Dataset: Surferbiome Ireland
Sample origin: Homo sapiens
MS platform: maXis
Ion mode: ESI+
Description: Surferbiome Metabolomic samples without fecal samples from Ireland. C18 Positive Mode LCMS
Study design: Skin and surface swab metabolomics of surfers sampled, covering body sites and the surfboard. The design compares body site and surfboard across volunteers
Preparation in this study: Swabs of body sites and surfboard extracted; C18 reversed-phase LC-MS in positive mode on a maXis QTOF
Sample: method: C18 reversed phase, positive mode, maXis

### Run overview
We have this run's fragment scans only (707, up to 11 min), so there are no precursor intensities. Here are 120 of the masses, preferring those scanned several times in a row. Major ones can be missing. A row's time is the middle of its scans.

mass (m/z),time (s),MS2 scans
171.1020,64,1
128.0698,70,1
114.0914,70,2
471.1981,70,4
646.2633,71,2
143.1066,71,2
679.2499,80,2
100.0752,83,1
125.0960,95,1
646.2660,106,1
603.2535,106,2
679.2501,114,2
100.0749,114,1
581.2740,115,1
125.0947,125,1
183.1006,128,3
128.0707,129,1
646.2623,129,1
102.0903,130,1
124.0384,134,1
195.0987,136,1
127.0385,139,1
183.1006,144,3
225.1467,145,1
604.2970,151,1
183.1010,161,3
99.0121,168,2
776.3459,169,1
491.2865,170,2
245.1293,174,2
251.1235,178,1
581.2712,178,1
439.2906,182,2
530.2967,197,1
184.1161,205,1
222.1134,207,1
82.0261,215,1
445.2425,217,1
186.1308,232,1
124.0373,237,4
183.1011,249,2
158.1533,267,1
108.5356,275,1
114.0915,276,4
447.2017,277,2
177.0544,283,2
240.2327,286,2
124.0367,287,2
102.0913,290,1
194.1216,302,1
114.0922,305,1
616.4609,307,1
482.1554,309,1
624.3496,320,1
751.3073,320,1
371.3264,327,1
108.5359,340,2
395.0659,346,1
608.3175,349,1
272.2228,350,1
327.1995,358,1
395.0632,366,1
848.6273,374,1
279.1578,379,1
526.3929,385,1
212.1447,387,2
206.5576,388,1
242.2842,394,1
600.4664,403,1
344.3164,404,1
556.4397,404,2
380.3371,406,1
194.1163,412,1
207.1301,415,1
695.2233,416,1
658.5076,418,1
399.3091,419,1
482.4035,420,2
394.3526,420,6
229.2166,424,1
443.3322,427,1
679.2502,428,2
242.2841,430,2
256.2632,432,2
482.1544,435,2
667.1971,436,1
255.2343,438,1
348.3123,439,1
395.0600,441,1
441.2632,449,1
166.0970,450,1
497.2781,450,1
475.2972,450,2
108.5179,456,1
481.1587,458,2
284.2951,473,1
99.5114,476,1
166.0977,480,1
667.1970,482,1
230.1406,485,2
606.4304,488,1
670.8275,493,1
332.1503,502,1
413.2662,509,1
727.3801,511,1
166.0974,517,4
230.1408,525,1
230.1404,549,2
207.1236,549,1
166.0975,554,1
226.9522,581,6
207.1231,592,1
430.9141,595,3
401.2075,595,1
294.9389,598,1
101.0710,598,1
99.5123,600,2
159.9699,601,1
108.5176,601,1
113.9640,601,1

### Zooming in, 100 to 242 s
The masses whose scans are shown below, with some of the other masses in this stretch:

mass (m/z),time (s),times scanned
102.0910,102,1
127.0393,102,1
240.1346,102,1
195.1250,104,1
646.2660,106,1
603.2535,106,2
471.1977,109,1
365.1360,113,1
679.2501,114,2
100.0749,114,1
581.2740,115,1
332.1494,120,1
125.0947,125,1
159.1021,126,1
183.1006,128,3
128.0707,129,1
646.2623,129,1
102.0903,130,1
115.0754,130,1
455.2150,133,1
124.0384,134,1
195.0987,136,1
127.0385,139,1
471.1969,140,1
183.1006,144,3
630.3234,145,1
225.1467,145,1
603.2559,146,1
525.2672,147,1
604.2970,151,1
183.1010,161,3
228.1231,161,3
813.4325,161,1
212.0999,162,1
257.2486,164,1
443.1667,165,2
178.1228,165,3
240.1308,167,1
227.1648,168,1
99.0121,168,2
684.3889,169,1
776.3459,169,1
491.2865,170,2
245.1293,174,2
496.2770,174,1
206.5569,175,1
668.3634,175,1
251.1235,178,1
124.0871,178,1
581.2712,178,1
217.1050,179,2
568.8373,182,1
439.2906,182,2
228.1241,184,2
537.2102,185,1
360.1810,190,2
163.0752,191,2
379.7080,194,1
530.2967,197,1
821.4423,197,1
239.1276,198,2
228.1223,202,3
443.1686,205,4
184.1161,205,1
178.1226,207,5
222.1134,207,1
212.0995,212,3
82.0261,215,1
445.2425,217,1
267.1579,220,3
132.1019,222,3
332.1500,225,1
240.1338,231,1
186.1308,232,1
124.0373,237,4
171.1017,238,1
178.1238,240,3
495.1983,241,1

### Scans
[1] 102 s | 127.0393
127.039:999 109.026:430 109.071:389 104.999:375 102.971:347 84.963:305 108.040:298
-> Best ion formula, uncertain: C6H7O3+. This spectrum alone may not be enough to confirm it.

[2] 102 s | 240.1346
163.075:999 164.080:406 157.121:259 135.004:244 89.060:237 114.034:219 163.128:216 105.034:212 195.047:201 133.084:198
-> Small ions: 89.060 C4H9O2+.

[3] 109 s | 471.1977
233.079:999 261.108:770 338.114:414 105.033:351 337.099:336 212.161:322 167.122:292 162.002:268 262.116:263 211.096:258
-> Best ion formula, uncertain: C24H32NaO8+. A better scan would help confirm this.

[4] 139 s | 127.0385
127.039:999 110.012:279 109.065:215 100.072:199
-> Best ion formula, uncertain: C6H7O3+. May be an in-source fragment.

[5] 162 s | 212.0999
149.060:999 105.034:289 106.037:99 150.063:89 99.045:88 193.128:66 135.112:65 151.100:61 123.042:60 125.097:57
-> Small ions: 135.112 C5H15N2O2+, 99.045 C5H7O2+.

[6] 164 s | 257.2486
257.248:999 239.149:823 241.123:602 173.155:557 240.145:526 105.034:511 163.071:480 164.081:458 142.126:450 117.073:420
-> Best ion formula, uncertain: C16H33O2+. A better scan would help confirm this. Much of the strong signal is not assigned to this ion.

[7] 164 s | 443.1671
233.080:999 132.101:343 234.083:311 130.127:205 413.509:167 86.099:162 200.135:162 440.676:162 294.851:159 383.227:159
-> Best ion formula, uncertain: C22H28NaO8+. A better scan would help confirm this. Much of the strong signal is not assigned to this ion.

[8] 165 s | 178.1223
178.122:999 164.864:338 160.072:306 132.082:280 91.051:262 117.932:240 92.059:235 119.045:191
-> Best ion formula, uncertain: C11H16NO+. This spectrum alone may not be enough to confirm it. Much of the strong signal is not assigned to this ion.

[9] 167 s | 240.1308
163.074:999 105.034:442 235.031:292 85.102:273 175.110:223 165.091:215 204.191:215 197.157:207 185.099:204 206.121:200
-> Unknown.

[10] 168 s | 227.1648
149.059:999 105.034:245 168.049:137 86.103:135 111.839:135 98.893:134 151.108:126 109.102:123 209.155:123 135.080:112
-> Best ion formula, uncertain: C13H23O3+. Much of the strong signal is not assigned to this ion.

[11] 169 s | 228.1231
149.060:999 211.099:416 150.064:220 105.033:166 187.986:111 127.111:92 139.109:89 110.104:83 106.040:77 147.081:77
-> Best ion formula, uncertain: C11H18NO4+. A better scan would help confirm this.
Chance of each structure for C11H14O4 [M+NH4]+:
- 2-(2-Hydroxyethoxy)ethyl benzoate, O=C(OCCOCCO)c1ccccc1: 0.11
- not listed: 0.89
Peak formulas, by exact mass:
- 105.033 = C7H5O+
- 147.081 = C10H11O+
- 149.060 = C9H9O2+

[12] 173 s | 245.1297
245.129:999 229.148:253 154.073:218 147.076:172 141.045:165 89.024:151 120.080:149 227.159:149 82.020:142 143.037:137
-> Best ion formula, uncertain: C14H17N2O2+.

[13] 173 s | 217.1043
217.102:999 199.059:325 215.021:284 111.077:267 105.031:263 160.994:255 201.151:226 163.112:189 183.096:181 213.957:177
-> Unassigned.

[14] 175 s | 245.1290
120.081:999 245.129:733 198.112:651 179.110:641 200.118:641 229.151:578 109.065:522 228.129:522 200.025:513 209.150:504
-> Ion C14H17N2O2+, likely [M+H]+ of C14H16N2O2; structure open. Much of the strong signal is not assigned to this ion.

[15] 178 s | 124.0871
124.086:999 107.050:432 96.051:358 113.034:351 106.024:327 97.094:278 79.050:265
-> Ion formula C6H10N3+; adduct and structure open. A better scan would help confirm this. Much of the strong signal is not assigned to this ion.

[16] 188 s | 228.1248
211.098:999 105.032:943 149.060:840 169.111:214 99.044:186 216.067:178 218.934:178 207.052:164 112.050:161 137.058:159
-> Ion formula C11H18NO4+; adduct and structure open. A better scan would help confirm this. Much of the strong signal is not assigned to this ion.

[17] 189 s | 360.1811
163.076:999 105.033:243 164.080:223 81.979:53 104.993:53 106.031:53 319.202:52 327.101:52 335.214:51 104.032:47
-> Ion formula C20H26NO5+; adduct and structure open. A better scan would help confirm this.
Peak formulas, by exact mass:
- 105.033 = C7H5O+
- 163.076 = C10H11O2+

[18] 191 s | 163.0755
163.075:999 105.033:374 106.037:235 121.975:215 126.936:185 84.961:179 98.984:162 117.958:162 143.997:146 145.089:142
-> Ion formula C10H11O2+; adduct and structure open. May be an in-source fragment.

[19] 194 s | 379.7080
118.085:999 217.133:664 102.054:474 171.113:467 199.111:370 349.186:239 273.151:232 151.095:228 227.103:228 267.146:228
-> Small ions: 118.085 C5H12NO2+, 102.054 C4H8NO2+.

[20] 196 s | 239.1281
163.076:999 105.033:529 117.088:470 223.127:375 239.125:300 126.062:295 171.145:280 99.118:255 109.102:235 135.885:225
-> Ion C13H19O4+, likely [M+H]+ of C13H18O4; structure open.

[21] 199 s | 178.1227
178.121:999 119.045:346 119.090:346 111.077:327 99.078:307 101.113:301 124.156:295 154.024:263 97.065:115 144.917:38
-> Best ion formula, uncertain: C11H16NO+. A better scan would help confirm this. Much of the strong signal is not assigned to this ion.

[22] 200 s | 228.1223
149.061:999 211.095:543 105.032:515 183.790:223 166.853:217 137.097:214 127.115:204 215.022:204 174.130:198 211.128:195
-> Best ion formula, uncertain: C11H18NO4+. A better scan would help confirm this.

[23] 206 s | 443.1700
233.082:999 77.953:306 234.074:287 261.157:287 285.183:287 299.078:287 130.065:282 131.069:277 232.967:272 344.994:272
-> Small ions: 130.065 C9H8N+.

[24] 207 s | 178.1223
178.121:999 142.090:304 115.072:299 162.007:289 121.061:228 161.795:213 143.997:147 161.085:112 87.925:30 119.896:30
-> Best ion formula, uncertain: C11H16NO+. A better scan would help confirm this.

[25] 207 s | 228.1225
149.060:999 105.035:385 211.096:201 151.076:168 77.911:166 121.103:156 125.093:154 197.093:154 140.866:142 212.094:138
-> Ion formula C11H18NO4+; adduct and structure open. A better scan would help confirm this. Much of the strong signal is not assigned to this ion.

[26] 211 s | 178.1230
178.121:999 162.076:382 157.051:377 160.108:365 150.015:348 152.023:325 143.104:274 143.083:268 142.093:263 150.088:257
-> Best ion formula, uncertain: C11H16NO+. Much of the strong signal is not assigned to this ion.

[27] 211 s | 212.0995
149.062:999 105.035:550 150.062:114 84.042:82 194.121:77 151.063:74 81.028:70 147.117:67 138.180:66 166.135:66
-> Not annotated.

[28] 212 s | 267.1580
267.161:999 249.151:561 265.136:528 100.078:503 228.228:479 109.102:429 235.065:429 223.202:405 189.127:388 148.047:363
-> Ion formula C15H23O4+; adduct and structure open. A better scan would help confirm this. Much of the strong signal is not assigned to this ion.

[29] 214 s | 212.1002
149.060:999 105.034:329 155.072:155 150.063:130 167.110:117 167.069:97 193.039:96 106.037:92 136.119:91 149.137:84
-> Unassigned.

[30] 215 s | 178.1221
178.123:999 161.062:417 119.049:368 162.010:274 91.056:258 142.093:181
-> Best ion formula, uncertain: C11H16NO+. A better scan would help confirm this.

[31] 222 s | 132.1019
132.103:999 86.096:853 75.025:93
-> Ion C6H14NO2+, likely [M+H]+ of C6H13NO2; structure open. A better scan would help confirm this.
Chance of each structure for C6H13NO2 [M+H]+:
- Isoleucine, CCC(C)C(N)C(=O)O: 0.23
- Leucine, CC(C)CC(N)C(=O)O: 0.03
- not listed: 0.74
Peak formulas, by exact mass:
- 86.096 = C5H12N+
- 132.103 = C6H14NO2+ (precursor)

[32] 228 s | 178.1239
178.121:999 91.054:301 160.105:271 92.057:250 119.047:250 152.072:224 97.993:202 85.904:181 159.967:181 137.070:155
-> Best ion formula, uncertain: C11H16NO+. A better scan would help confirm this.

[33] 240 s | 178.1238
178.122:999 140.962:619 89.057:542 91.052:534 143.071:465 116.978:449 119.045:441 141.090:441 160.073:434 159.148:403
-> Ion formula C11H16NO+; adduct and structure open. A better scan would help confirm this. Much of the strong signal is not assigned to this ion.

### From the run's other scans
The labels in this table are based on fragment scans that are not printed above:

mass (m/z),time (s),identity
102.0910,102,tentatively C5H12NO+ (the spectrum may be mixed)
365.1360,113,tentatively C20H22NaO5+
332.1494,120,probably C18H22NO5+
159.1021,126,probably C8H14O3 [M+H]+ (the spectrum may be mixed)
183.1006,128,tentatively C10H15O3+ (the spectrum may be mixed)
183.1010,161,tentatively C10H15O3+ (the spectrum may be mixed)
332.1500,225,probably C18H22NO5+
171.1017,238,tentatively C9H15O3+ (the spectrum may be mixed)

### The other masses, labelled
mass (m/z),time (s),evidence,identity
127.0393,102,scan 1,tentatively C6H7O3+
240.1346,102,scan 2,not assigned
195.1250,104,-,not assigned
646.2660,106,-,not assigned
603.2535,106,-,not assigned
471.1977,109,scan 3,tentatively C24H32NaO8+
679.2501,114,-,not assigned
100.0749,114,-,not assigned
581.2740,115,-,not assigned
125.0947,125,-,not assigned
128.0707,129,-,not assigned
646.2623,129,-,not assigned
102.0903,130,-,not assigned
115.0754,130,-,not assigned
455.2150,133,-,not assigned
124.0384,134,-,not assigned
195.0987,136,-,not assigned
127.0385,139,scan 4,tentatively C6H7O3+
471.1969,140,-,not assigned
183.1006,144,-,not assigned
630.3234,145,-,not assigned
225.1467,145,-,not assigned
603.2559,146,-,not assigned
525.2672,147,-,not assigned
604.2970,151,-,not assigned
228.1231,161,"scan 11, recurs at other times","tentatively C11H18NO4+ (perhaps background, or a peak's tail)"
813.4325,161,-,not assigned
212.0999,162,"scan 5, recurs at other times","not assigned (perhaps background, or a peak's tail)"
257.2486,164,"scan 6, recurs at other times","tentatively C16H33O2+ (the spectrum may be mixed) (perhaps background, or a peak's tail)"
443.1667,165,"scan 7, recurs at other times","tentatively C22H28NaO8+ (the spectrum may be mixed) (perhaps background, or a peak's tail)"
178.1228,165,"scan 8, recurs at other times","tentatively C11H16NO+ (the spectrum may be mixed) (perhaps background, or a peak's tail)"
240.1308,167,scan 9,not assigned
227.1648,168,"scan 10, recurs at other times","tentatively C13H23O3+ (the spectrum may be mixed) (perhaps background, or a peak's tail)"
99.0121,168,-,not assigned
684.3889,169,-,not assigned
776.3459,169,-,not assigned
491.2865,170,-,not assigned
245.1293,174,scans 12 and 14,probably C14H16N2O2 [M+H]+ (the spectrum may be mixed)
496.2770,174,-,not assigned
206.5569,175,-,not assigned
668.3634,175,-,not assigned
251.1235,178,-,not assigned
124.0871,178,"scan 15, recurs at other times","probably C6H10N3+ (the spectrum may be mixed) (perhaps background, or a peak's tail)"
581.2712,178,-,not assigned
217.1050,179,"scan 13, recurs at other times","not assigned (perhaps background, or a peak's tail)"
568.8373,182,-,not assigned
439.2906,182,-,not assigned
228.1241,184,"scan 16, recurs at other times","probably C11H18NO4+ (the spectrum may be mixed) (perhaps background, or a peak's tail)"
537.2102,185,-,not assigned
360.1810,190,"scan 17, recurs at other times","probably C20H26NO5+ (perhaps background, or a peak's tail)"
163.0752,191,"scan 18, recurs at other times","probably C10H11O2+ (perhaps background, or a peak's tail)"
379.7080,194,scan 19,not assigned
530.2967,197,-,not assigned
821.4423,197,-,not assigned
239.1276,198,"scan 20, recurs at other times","probably C13H18O4 [M+H]+ (perhaps background, or a peak's tail)"
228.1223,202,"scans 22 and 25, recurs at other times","tentatively C11H18NO4+ (perhaps background, or a peak's tail)"
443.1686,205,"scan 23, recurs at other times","not assigned (perhaps background, or a peak's tail)"
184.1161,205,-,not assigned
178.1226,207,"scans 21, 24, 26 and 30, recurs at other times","tentatively C11H16NO+ (the spectrum may be mixed) (perhaps background, or a peak's tail)"
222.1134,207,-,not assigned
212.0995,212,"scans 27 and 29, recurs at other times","not assigned (perhaps background, or a peak's tail)"
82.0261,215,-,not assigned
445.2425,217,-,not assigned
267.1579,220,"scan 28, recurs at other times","probably C15H23O4+ (the spectrum may be mixed) (perhaps background, or a peak's tail)"
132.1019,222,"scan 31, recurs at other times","probably C6H13NO2 [M+H]+ (perhaps background, or a peak's tail)"
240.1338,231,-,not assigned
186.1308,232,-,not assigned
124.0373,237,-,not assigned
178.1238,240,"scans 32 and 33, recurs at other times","tentatively C11H16NO+ (perhaps background, or a peak's tail)"
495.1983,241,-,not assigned